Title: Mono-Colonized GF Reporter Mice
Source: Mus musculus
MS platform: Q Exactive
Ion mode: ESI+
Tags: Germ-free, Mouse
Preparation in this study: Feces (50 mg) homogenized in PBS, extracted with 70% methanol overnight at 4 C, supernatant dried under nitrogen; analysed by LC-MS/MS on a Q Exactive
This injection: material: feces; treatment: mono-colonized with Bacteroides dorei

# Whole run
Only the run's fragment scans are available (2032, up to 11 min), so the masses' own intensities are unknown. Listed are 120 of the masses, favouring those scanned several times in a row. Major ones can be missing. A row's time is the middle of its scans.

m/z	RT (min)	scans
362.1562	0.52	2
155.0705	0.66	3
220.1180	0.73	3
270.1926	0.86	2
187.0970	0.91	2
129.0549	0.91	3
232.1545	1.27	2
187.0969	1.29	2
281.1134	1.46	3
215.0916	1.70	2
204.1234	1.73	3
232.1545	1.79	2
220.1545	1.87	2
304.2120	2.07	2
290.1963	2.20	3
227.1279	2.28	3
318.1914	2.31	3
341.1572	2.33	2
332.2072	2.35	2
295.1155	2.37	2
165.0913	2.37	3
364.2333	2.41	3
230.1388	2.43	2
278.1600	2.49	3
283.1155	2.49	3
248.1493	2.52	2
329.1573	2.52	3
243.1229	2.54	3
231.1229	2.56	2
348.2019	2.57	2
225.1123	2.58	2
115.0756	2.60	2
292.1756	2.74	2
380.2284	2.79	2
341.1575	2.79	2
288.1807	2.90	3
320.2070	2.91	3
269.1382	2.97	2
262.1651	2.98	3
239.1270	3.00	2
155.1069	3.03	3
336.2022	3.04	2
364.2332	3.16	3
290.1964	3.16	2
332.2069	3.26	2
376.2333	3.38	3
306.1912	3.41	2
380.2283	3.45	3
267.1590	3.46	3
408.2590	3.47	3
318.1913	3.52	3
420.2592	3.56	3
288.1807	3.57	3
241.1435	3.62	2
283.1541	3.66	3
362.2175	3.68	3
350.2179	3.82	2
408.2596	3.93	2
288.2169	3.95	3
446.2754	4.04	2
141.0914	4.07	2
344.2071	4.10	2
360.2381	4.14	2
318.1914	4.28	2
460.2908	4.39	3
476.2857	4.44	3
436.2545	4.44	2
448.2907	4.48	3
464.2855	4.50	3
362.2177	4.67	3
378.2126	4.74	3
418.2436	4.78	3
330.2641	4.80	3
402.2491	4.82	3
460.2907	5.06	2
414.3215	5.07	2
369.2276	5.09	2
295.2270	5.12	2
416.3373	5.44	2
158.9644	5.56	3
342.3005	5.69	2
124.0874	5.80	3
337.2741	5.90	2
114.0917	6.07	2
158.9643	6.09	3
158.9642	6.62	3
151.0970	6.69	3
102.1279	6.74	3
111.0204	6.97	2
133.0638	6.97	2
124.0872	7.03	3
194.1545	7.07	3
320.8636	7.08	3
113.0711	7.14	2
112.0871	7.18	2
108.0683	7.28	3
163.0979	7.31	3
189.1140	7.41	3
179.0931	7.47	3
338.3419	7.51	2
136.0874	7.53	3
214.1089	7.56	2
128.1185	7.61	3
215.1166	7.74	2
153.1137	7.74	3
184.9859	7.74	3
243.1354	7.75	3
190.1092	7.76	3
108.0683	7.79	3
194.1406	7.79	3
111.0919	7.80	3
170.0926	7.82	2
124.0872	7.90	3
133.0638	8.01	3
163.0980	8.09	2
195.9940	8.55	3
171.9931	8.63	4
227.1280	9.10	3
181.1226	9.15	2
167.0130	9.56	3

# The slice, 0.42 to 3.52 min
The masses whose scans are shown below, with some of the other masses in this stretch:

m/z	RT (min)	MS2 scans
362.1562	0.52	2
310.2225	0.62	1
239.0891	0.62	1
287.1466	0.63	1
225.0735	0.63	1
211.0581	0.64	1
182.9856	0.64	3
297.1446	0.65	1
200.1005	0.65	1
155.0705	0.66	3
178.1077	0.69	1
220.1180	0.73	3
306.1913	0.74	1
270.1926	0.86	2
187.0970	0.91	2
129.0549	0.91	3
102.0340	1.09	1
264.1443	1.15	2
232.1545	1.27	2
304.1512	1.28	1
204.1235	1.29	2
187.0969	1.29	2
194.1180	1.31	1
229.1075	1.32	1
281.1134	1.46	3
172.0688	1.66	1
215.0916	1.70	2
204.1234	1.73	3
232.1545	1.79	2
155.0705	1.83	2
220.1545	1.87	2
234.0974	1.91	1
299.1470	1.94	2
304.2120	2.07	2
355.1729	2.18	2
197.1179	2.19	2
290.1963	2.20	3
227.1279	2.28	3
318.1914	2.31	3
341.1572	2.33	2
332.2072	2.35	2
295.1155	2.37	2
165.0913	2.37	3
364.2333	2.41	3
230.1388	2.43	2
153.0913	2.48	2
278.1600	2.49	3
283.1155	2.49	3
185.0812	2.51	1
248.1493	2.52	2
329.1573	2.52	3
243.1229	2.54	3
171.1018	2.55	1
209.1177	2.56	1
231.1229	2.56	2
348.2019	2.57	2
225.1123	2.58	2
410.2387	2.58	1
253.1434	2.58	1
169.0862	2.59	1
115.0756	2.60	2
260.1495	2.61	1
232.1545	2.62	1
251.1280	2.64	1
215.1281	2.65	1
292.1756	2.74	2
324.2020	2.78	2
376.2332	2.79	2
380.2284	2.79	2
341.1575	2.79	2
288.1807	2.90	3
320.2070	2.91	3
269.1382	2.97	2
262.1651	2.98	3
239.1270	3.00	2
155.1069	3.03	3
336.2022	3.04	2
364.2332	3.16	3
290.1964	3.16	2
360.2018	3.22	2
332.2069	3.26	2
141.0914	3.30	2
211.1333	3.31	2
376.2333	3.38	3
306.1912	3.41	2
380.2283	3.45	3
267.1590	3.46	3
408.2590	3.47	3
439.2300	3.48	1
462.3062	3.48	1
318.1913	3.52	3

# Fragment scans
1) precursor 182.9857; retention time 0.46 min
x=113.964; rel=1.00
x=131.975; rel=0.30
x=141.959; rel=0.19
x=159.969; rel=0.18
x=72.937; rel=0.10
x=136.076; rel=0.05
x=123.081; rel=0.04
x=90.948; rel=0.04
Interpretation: Likely inorganic or metal-containing ion. Estimated probability 0.80.

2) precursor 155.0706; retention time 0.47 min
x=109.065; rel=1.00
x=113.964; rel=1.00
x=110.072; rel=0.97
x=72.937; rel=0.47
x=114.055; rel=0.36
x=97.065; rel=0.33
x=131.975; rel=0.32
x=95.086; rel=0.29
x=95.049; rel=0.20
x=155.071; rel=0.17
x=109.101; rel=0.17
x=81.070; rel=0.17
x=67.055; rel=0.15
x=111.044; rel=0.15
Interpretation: Tentative composition C8H11O3+.

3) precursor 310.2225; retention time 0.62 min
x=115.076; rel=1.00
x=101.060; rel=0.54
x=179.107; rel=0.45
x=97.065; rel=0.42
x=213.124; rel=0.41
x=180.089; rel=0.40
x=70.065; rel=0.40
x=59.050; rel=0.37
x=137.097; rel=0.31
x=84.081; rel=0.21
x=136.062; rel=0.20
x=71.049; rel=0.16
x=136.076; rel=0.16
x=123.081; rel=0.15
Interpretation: Tentative composition C14H32NO6+. A better scan would help confirm this. Estimated probability 0.80.
Fragment ions:
179.107: C11H15O2+
115.076: C6H11O2+
101.060: C5H9O2+
97.065: C6H9O+
71.049: C4H7O+
59.050: C3H7O+

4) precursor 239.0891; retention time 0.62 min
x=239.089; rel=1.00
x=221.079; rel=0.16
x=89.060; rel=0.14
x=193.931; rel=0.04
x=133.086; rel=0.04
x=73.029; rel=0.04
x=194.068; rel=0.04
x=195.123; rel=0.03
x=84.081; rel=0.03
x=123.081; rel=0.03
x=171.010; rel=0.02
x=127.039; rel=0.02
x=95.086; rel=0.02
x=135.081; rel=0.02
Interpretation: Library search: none. No confident formula. Precursor loses H2O to 221.079, CH3NO to 194.068. Fragments with one fitting formula: 133.086 C6H13O3+, 95.086 C7H11+, 89.060 C4H9O2+, 84.081 C5H10N+, 73.029 C3H5O2+. Commonly read as 133.086 (polyethylene glycol unit), 89.060 (polyethylene glycol unit), 84.081 (lysine or pipecolate immonium), though other structures fit.

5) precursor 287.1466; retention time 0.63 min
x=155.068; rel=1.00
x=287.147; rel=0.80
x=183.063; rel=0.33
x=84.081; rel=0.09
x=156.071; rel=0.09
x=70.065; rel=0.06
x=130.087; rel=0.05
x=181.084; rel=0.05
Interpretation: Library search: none. No confident formula. Fragments with one fitting formula: 130.087 C6H12NO2+, 84.081 C5H10N+, 70.065 C4H8N+.

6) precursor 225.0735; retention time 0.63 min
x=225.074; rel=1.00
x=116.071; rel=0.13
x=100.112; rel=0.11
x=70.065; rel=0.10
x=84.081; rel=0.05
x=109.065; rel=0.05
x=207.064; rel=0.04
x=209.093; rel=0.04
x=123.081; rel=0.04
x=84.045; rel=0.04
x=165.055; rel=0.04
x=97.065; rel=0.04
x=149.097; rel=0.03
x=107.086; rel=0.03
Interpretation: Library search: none. Candidate ion formulas, none certain: C7H17N2O2S2+, score 0.18. Precursor loses H2O to 207.064. Fragments with one fitting formula: 116.071 C5H10NO2+, 109.065 C7H9O+, 97.065 C6H9O+, 84.045 C4H6NO+, 70.065 C4H8N+. Commonly read as 84.045 (glutamate or glutamine fragment), 70.065 (proline immonium), though other structures fit.

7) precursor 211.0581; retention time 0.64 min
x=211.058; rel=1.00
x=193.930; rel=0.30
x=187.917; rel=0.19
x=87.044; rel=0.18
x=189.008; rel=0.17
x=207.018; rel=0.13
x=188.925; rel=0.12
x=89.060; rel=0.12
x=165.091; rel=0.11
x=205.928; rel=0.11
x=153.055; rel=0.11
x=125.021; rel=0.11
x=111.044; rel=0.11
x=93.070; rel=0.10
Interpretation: Tentative composition C8H12NaO5+.

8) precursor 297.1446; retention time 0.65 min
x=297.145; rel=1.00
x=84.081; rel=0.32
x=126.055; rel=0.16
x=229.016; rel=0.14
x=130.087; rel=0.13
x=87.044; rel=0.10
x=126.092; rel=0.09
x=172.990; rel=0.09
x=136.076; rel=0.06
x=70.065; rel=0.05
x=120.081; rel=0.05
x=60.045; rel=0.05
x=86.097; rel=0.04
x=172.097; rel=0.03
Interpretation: Tentative composition C14H21N2O5+. Estimated probability 0.57.
Fragment ions:
297.145: C14H21N2O5+ (precursor)
172.097: C8H14NO3+
136.076: C8H10NO+
130.087: C6H12NO2+
126.092: C7H12NO+
126.055: C6H8NO2+
120.081: C8H10N+
87.044: C4H7O2+
86.097: C5H12N+
84.081: C5H10N+
70.065: C4H8N+
60.045: C2H6NO+
Structure candidates, most likely first:
0.09 CC(=O)NC(CCCC[n+]1ccc(CO)c(O)c1)C(=O)O as [M]+
0.08 CC(=O)NC(CCCC[n+]1cc(O)cc(CO)c1)C(=O)O as [M]+
0.03 CC(=O)NC(CCCCn1cc(O)c(=O)cc1C)C(=O)O as [M+H]+ (in silico)
0.80 not listed

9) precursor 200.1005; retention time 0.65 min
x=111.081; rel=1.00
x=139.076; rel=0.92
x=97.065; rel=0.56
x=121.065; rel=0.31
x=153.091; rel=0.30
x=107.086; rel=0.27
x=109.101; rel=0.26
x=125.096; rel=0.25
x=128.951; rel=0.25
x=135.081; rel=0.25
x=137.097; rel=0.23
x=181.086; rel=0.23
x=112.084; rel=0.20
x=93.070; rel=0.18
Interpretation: C10H15O4+; most likely C10H14O4 as [M+H]+. No structure assigned. The selected precursor is its M+1 isotope peak. Estimated probability 0.74.

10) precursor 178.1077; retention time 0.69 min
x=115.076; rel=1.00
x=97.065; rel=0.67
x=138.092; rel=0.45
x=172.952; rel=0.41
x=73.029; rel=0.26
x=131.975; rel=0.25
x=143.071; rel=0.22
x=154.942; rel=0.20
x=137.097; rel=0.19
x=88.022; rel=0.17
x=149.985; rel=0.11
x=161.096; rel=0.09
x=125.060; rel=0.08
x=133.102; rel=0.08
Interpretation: Composition C7H16NO4+; not identified further. Estimated probability 0.96.
Fragment ions:
143.071: C7H11O3+ (H2O + NH3 lost)
125.060: C7H9O2+ (2 H2O + NH3 lost)
115.076: C6H11O2+ (CH5NO2 lost)
97.065: C6H9O+
73.029: C3H5O2+

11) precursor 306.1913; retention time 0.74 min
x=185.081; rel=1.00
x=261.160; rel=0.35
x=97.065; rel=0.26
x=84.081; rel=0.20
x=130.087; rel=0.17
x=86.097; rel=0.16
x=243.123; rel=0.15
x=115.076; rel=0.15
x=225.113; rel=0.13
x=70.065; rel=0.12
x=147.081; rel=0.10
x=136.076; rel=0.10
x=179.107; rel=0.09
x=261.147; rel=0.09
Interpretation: Tentative composition C14H28NO6+. The call may need more than this one scan. Estimated probability 0.66.
Fragment ions:
243.123: C12H19O5+
225.113: C12H17O4+
179.107: C11H15O2+
147.081: C10H11O+
115.076: C6H11O2+
97.065: C6H9O+

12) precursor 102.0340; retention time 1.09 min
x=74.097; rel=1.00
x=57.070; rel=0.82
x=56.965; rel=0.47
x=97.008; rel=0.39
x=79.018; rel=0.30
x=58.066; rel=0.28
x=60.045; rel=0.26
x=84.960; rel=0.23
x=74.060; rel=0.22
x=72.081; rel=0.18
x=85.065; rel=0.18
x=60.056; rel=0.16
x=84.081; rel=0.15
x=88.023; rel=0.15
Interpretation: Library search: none. No confident formula.

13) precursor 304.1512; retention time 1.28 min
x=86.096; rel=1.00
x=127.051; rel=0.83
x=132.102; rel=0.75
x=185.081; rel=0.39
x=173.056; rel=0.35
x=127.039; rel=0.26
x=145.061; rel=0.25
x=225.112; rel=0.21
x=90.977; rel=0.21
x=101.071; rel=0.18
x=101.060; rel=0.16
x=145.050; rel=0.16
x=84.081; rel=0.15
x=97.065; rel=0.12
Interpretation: C12H22N3O6+; most likely C12H21N3O6 as [M+H]+. No structure assigned. Estimated probability 0.71.
Fragment ions:
185.081: C9H13O4+
173.056: C6H9N2O4+
145.061: C5H9N2O3+
145.050: C6H9O4+
132.102: C6H14NO2+
127.051: C5H7N2O2+
127.039: C6H7O3+
101.071: C4H9N2O+
101.060: C5H9O2+
97.065: C6H9O+
86.096: C5H12N+
84.081: C5H10N+
Structure candidates for C12H21N3O6 [M+H]+, most likely first:
0.13 Asp-Gly-Leu, CC(C)CC(NC(=O)CNC(=O)C(N)CC(=O)O)C(=O)O
0.11 Asp-Gly-Ile, CCC(C)C(NC(=O)CNC(=O)C(N)CC(=O)O)C(=O)O
0.09 Gly-Asp-Leu, CC(C)CC(NC(=O)C(CC(=O)O)NC(=O)CN)C(=O)O
0.06 Gly-Asp-Ile, CCC(C)C(NC(=O)C(CC(=O)O)NC(=O)CN)C(=O)O
0.61 not listed

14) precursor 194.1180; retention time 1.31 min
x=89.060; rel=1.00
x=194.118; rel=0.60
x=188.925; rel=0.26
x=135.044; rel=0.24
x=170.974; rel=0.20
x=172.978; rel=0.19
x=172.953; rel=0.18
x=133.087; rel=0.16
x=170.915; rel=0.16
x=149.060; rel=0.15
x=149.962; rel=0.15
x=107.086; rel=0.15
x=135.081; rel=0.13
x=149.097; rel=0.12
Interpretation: Composition C11H16NO2+; not identified further. Estimated probability 0.97.
Fragment ions:
194.118: C11H16NO2+ (precursor)
149.097: C10H13O+ (CH3NO lost)
149.060: C9H9O2+ (C2H7N lost)
135.081: C9H11O+ (C2H5NO lost)
135.044: C8H7O2+ (C3H9N lost)
107.086: C8H11+ (C3H5NO2 lost)

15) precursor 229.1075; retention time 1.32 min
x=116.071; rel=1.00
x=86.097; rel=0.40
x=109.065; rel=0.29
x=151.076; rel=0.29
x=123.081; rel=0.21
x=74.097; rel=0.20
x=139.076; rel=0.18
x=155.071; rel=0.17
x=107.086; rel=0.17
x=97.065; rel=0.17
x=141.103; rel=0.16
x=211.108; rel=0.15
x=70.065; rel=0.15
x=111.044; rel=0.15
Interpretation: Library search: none. No confident formula. Precursor loses C5H8O4 to 97.065. Fragments with one fitting formula: 155.071 C8H11O3+, 111.044 C6H7O2+, 109.065 C7H9O+, 107.086 C8H11+, 97.065 C6H9O+, 86.097 C5H12N+, 74.097 C4H12N+, 70.065 C4H8N+. Commonly read as 86.097 (leucine or isoleucine immonium), though other structures fit.

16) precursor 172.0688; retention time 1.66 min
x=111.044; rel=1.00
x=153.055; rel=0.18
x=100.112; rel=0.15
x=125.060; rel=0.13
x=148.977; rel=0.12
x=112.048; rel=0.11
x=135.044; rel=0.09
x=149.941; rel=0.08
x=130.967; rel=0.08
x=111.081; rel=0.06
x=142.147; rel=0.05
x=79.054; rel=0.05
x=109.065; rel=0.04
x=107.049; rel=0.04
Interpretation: C8H11O4+; most likely C8H10O4 as [M+H]+. No structure assigned. The selected precursor is its M+1 isotope peak. Estimated probability 0.91.

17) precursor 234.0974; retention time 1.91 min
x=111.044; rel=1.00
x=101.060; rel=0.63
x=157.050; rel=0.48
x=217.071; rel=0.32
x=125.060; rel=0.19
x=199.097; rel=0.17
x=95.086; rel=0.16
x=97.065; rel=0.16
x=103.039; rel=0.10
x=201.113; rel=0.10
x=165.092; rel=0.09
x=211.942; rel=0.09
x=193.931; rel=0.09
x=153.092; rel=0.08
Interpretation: C9H16NO6+; most likely C9H12O6 as [M+NH4]+. No structure assigned. Estimated probability 0.97.
Fragment ions:
217.071: C9H13O6+ (NH3 lost)
157.050: C7H9O4+ (C2H7NO2 lost)
125.060: C7H9O2+
111.044: C6H7O2+
103.039: C4H7O3+
101.060: C5H9O2+
97.065: C6H9O+
95.086: C7H11+

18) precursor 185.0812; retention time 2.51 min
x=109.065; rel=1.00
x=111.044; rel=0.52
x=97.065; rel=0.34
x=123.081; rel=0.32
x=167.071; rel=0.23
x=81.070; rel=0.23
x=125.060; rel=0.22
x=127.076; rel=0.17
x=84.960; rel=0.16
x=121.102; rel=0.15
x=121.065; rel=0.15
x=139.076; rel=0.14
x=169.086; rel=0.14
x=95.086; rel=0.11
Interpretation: Tentative composition C9H13O4+. Estimated probability 0.79.
Fragment ions:
167.071: C9H11O3+ (H2O lost)
139.076: C8H11O2+ (CH2O2 lost)
127.076: C7H11O2+ (C2H2O2 lost)
125.060: C7H9O2+ (C2H4O2 lost)
121.065: C8H9O+ (CH2O2 + H2O lost)
111.044: C6H7O2+ (C3H6O2 lost)
109.065: C7H9O+ (C2H4O3 lost)
97.065: C6H9O+ (C3H4O3 lost)
95.086: C7H11+ (C2H2O4 lost)
81.070: C6H9+

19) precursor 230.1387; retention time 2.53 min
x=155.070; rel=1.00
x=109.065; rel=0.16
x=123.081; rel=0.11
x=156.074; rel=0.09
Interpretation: C11H20NO4+; most likely C11H16O4 as [M+NH4]+. No structure assigned. Estimated probability 0.98.
Fragment ions:
155.070: C8H11O3+ (C3H9NO lost)
109.065: C7H9O+

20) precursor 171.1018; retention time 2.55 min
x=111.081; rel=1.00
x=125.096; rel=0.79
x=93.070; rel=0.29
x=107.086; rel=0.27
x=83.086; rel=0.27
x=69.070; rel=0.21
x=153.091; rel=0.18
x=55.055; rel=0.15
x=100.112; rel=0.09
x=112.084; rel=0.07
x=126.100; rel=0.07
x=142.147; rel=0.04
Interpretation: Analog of 3-phenyllactic acid (O=C(O)C(O)Cc1ccccc1); mass difference +4.0313, +H4. So [M+H]+ of C9H14O3. The formula is firmer than the structure.
Fragment ions:
153.091: C9H13O2+ (H2O lost)
125.096: C8H13O+ (CH2O2 lost)
111.081: C7H11O+ (C2H4O2 lost)
107.086: C8H11+ (CH2O2 + H2O lost)
93.070: C7H9+ (C2H6O3 lost)
83.086: C6H11+ (C3H4O3 lost)

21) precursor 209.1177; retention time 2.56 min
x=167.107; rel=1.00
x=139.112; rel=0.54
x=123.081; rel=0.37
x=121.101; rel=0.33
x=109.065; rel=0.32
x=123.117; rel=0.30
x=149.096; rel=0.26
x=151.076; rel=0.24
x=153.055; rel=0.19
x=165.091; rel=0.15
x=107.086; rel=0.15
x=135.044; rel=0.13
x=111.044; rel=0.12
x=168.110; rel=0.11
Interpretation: Composition C12H17O3+; not identified further. Estimated probability 1.00.
Fragment ions:
167.107: C10H15O2+ (C2H2O lost)
165.091: C10H13O2+ (C2H4O lost)
153.055: C8H9O3+ (C4H8 lost)
151.076: C9H11O2+ (C3H6O lost)
149.096: C10H13O+ (C2H4O2 lost)
139.112: C9H15O+ (C3H2O2 lost)
135.044: C8H7O2+ (C4H10O lost)
123.117: C9H15+ (C3H2O3 lost)
111.044: C6H7O2+ (C6H10O lost)
109.065: C7H9O+
107.086: C8H11+

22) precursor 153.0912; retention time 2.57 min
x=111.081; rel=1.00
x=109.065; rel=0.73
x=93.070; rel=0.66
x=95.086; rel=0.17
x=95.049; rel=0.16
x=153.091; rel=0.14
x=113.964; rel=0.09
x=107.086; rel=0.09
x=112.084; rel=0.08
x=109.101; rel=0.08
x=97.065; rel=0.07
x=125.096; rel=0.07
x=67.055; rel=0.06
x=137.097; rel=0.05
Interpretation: Composition C9H13O2+; not identified further. Estimated probability 1.00.
Fragment ions:
153.091: C9H13O2+ (precursor)
125.096: C8H13O+ (CO lost)
111.081: C7H11O+ (C2H2O lost)
109.101: C8H13+ (CO2 lost)
109.065: C7H9O+ (C2H4O lost)
107.086: C8H11+ (CH2O2 lost)
97.065: C6H9O+ (C3H4O lost)
95.086: C7H11+ (C2H2O2 lost)
95.049: C6H7O+ (C3H6O lost)
93.070: C7H9+ (C2H4O2 lost)
67.055: C5H7+ (C4H6O2 lost)

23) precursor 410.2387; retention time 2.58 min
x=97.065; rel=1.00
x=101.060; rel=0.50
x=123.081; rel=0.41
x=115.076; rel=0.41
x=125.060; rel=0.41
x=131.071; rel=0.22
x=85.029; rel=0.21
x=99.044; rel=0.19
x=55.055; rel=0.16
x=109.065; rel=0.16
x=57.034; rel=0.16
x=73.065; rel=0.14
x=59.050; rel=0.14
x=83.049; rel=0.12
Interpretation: C18H36NO9+; most likely C18H32O9 as [M+NH4]+. No structure assigned. Estimated probability 0.91.
Fragment ions:
131.071: C6H11O3+
125.060: C7H9O2+
115.076: C6H11O2+
109.065: C7H9O+
101.060: C5H9O2+
99.044: C5H7O2+
97.065: C6H9O+
85.029: C4H5O2+
83.049: C5H7O+
73.065: C4H9O+
59.050: C3H7O+
57.034: C3H5O+
55.055: C4H7+

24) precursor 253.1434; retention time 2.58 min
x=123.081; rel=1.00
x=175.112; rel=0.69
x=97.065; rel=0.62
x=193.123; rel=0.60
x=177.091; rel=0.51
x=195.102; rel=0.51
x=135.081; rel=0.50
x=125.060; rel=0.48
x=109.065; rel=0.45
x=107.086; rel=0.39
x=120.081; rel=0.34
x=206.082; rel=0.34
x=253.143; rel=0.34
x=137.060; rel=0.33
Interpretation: Ion C14H21O4+; neutral C14H20O4, RDBE 5; structure open.
Fragment ions:
253.143: C14H21O4+ (precursor)
195.102: C11H15O3+ (C3H6O lost)
193.123: C12H17O2+ (C2H4O2 lost)
177.091: C11H13O2+ (C3H8O2 lost)
175.112: C12H15O+ (C2H6O3 lost)
137.060: C8H9O2+
135.081: C9H11O+
125.060: C7H9O2+
109.065: C7H9O+
107.086: C8H11+
97.065: C6H9O+

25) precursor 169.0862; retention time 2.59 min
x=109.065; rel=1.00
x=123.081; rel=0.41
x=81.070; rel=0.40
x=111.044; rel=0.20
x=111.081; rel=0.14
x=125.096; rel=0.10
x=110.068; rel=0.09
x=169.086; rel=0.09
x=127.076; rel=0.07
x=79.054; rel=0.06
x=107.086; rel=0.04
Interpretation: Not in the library, but it fragments like 4-hydroxy-3-methylbenzoic acid (Cc1cc(C(=O)O)ccc1O) offset by +16.0313 = +CH4. Likely C9H12O3, observed as [M+H]+. The formula is firmer than the structure.
Fragment ions:
169.086: C9H13O3+ (precursor)
127.076: C7H11O2+ (C2H2O lost)
125.096: C8H13O+ (CO2 lost)
111.081: C7H11O+ (C2H2O2 lost)
111.044: C6H7O2+ (C3H6O lost)
109.065: C7H9O+ (C2H4O2 lost)
107.086: C8H11+ (CH2O3 lost)
81.070: C6H9+ (C3H4O3 lost)
79.054: C6H7+ (C3H6O3 lost)

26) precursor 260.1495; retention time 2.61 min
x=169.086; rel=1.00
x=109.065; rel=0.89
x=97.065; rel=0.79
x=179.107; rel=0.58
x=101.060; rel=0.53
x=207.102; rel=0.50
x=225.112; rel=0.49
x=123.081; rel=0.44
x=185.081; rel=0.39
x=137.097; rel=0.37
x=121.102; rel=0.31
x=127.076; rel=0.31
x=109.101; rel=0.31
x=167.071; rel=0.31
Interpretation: Composition C12H22NO5+; not identified further. Estimated probability 1.00.
Fragment ions:
225.112: C12H17O4+ (H2O + NH3 lost)
207.102: C12H15O3+ (2 H2O + NH3 lost)
185.081: C9H13O4+ (C3H9NO lost)
179.107: C11H15O2+
169.086: C9H13O3+ (C3H9NO2 lost)
167.071: C9H11O3+
127.076: C7H11O2+
109.101: C8H13+
109.065: C7H9O+
101.060: C5H9O2+
97.065: C6H9O+

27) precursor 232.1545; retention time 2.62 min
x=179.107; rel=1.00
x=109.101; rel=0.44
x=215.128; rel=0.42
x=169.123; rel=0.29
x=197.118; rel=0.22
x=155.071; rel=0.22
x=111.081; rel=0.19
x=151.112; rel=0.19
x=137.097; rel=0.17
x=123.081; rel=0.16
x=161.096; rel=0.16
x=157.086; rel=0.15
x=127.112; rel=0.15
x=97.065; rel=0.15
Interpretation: Composition C11H22NO4+; not identified further. Estimated probability 1.00.
Fragment ions:
215.128: C11H19O4+ (NH3 lost)
197.118: C11H17O3+ (H2O + NH3 lost)
179.107: C11H15O2+ (2 H2O + NH3 lost)
169.123: C10H17O2+ (CH5NO2 lost)
161.096: C11H13O+
157.086: C8H13O3+ (C3H9NO lost)
155.071: C8H11O3+
151.112: C10H15O+
127.112: C8H15O+
111.081: C7H11O+
109.101: C8H13+
97.065: C6H9O+

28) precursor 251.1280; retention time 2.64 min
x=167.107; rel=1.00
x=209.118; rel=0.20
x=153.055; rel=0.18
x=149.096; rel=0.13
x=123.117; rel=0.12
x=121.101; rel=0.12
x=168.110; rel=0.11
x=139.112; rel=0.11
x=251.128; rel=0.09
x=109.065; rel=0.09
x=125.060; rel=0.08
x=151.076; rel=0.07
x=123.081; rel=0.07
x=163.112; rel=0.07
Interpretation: Composition C14H19O4+; not identified further. Estimated probability 1.00.
Fragment ions:
251.128: C14H19O4+ (precursor)
209.118: C12H17O3+ (C2H2O lost)
167.107: C10H15O2+ (C4H4O2 lost)
163.112: C11H15O+ (C3H4O3 lost)
153.055: C8H9O3+ (C6H10O lost)
151.076: C9H11O2+
149.096: C10H13O+
139.112: C9H15O+
125.060: C7H9O2+
123.117: C9H15+
109.065: C7H9O+

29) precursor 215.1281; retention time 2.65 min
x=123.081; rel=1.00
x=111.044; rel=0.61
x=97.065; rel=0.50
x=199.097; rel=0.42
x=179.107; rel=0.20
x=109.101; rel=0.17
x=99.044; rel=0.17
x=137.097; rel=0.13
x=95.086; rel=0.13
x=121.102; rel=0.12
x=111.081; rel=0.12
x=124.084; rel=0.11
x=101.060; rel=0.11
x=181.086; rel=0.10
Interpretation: Composition C11H19O4+; not identified further. Estimated probability 0.97.
Fragment ions:
199.097: C10H15O4+ (CH4 lost)
181.086: C10H13O3+
179.107: C11H15O2+ (2 H2O lost)
111.081: C7H11O+
111.044: C6H7O2+
109.101: C8H13+
101.060: C5H9O2+
99.044: C5H7O2+
97.065: C6H9O+
95.086: C7H11+

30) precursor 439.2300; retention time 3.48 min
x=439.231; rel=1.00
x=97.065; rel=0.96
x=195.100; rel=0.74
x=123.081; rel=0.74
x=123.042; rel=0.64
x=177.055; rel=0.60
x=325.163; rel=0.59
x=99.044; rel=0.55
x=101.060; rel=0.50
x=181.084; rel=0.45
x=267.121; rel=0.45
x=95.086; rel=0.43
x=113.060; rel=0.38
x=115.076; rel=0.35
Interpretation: C21H36NaO8+; most likely C21H36O8 as [M+Na]+. No structure assigned. Another ion of the same compound would help confirm this. Estimated probability 0.80.
Fragment ions:
439.231: C21H36NaO8+ (precursor)
325.163: C15H26NaO6+
267.121: C12H20NaO5+
195.100: C9H16NaO3+
181.084: C8H14NaO3+
177.055: C10H9O3+
123.042: C5H8NaO2+
115.076: C6H11O2+
113.060: C6H9O2+
101.060: C5H9O2+
99.044: C5H7O2+
97.065: C6H9O+
95.086: C7H11+

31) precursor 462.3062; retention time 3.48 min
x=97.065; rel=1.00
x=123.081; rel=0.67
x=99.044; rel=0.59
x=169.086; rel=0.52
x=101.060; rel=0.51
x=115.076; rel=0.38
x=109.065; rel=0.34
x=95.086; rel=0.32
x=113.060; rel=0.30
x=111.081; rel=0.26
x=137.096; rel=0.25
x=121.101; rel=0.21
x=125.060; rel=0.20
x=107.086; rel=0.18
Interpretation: Tentative composition C23H44NO8+. Estimated probability 0.63.
Fragment ions:
169.086: C9H13O3+
125.060: C7H9O2+
115.076: C6H11O2+
113.060: C6H9O2+
111.081: C7H11O+
109.065: C7H9O+
107.086: C8H11+
101.060: C5H9O2+
99.044: C5H7O2+
97.065: C6H9O+
95.086: C7H11+

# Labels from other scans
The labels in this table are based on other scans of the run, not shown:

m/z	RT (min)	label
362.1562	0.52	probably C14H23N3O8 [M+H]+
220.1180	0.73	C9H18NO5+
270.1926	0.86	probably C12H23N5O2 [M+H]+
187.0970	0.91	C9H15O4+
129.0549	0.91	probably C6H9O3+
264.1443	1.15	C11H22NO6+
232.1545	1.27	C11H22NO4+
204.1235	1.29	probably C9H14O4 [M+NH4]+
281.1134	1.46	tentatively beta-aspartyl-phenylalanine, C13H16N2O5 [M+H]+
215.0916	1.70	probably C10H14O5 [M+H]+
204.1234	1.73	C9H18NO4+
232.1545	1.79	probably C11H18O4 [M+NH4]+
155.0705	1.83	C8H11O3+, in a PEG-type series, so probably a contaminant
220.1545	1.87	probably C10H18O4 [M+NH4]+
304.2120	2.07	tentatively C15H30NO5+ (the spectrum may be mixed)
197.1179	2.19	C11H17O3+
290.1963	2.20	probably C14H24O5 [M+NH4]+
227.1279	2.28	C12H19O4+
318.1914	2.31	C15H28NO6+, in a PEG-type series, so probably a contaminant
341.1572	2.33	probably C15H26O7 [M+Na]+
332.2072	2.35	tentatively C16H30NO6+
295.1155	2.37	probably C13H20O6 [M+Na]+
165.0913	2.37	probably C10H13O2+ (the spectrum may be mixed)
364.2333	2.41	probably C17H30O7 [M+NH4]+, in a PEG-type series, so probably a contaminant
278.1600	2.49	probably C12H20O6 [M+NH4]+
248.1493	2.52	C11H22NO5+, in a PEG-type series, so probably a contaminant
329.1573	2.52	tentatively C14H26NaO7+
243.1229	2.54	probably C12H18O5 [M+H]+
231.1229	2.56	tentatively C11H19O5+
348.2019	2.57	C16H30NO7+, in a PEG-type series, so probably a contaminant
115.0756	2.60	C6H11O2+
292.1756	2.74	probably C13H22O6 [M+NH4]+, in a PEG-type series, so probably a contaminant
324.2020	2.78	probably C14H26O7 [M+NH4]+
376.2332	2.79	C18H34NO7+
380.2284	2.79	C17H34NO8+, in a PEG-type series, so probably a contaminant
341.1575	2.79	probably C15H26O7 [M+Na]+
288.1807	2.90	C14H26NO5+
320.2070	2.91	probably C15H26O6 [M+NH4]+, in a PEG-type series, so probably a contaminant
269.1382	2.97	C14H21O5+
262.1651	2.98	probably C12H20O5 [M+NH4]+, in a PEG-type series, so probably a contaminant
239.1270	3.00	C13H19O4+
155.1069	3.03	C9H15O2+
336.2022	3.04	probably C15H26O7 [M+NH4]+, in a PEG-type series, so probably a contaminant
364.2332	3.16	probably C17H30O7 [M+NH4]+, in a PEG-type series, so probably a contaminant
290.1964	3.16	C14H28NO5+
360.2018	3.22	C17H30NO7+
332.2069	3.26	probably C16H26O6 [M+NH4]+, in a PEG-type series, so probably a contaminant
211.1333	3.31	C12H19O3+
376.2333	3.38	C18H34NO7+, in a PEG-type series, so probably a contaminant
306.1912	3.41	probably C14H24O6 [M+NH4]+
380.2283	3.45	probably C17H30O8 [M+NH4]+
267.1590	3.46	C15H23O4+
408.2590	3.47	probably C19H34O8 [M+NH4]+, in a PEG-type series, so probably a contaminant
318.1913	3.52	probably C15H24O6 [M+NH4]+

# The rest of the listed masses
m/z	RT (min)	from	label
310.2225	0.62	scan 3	tentatively C14H32NO6+
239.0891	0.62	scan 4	unassigned
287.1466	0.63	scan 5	unassigned
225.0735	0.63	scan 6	unassigned
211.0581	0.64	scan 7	tentatively C8H12NaO5+
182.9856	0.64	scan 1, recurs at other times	probably an inorganic or metal-containing ion (perhaps background, or a peak's tail)
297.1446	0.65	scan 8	tentatively C14H21N2O5+
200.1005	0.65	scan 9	perhaps an isotope peak of C10H15O4+
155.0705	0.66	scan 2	tentatively C8H11O3+
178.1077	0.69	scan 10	C7H16NO4+
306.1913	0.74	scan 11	tentatively C14H28NO6+
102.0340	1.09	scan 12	unassigned
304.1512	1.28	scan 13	probably C12H21N3O6 [M+H]+
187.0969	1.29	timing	probably [M+H]+ of the molecule that gives 204.1235 (C9H14O4)
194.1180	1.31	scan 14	C11H16NO2+
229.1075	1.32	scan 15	unassigned
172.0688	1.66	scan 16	perhaps an isotope peak of C8H11O4+
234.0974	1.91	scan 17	probably C9H12O6 [M+NH4]+
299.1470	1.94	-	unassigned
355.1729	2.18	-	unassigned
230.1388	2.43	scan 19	probably C11H16O4 [M+NH4]+, in a PEG-type series, so probably a contaminant
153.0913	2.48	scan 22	C9H13O2+
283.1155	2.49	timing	probably [M+Na]+ of the molecule that gives 278.1600 (C12H20O6)
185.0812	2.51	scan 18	tentatively C9H13O4+
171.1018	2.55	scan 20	probably C9H14O3 [M+H]+
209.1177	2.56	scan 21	C12H17O3+
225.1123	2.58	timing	probably [M+H-H2O]+ of the molecule that gives 243.1229 (C12H18O5)
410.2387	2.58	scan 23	probably C18H32O9 [M+NH4]+
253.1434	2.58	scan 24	C14H21O4+
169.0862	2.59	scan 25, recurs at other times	probably C9H12O3 [M+H]+ (perhaps background, or a peak's tail)
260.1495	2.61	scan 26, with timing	probably [M+NH4]+ of the molecule that gives 243.1229 (C12H18O5)
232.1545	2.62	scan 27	C11H22NO4+, in a PEG-type series, so probably a contaminant
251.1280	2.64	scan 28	C14H19O4+
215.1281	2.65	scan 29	C11H19O4+
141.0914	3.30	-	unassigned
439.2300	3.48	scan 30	probably C21H36O8 [M+Na]+
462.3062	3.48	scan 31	tentatively C23H44NO8+

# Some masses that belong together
- At 1.29 min, 2 masses probably come from one molecule, C9H14O4: 204.1235 [M+NH4]+ and 187.0969 [M+H]+.
- At 2.49 min, 2 masses probably come from one molecule, C12H20O6: 278.1600 [M+NH4]+ and 283.1155 [M+Na]+.
- At 2.54 min, 3 masses probably come from one molecule, C12H18O5: 243.1229 [M+H]+, 260.1495 [M+NH4]+ and 225.1123 [M+H-H2O]+.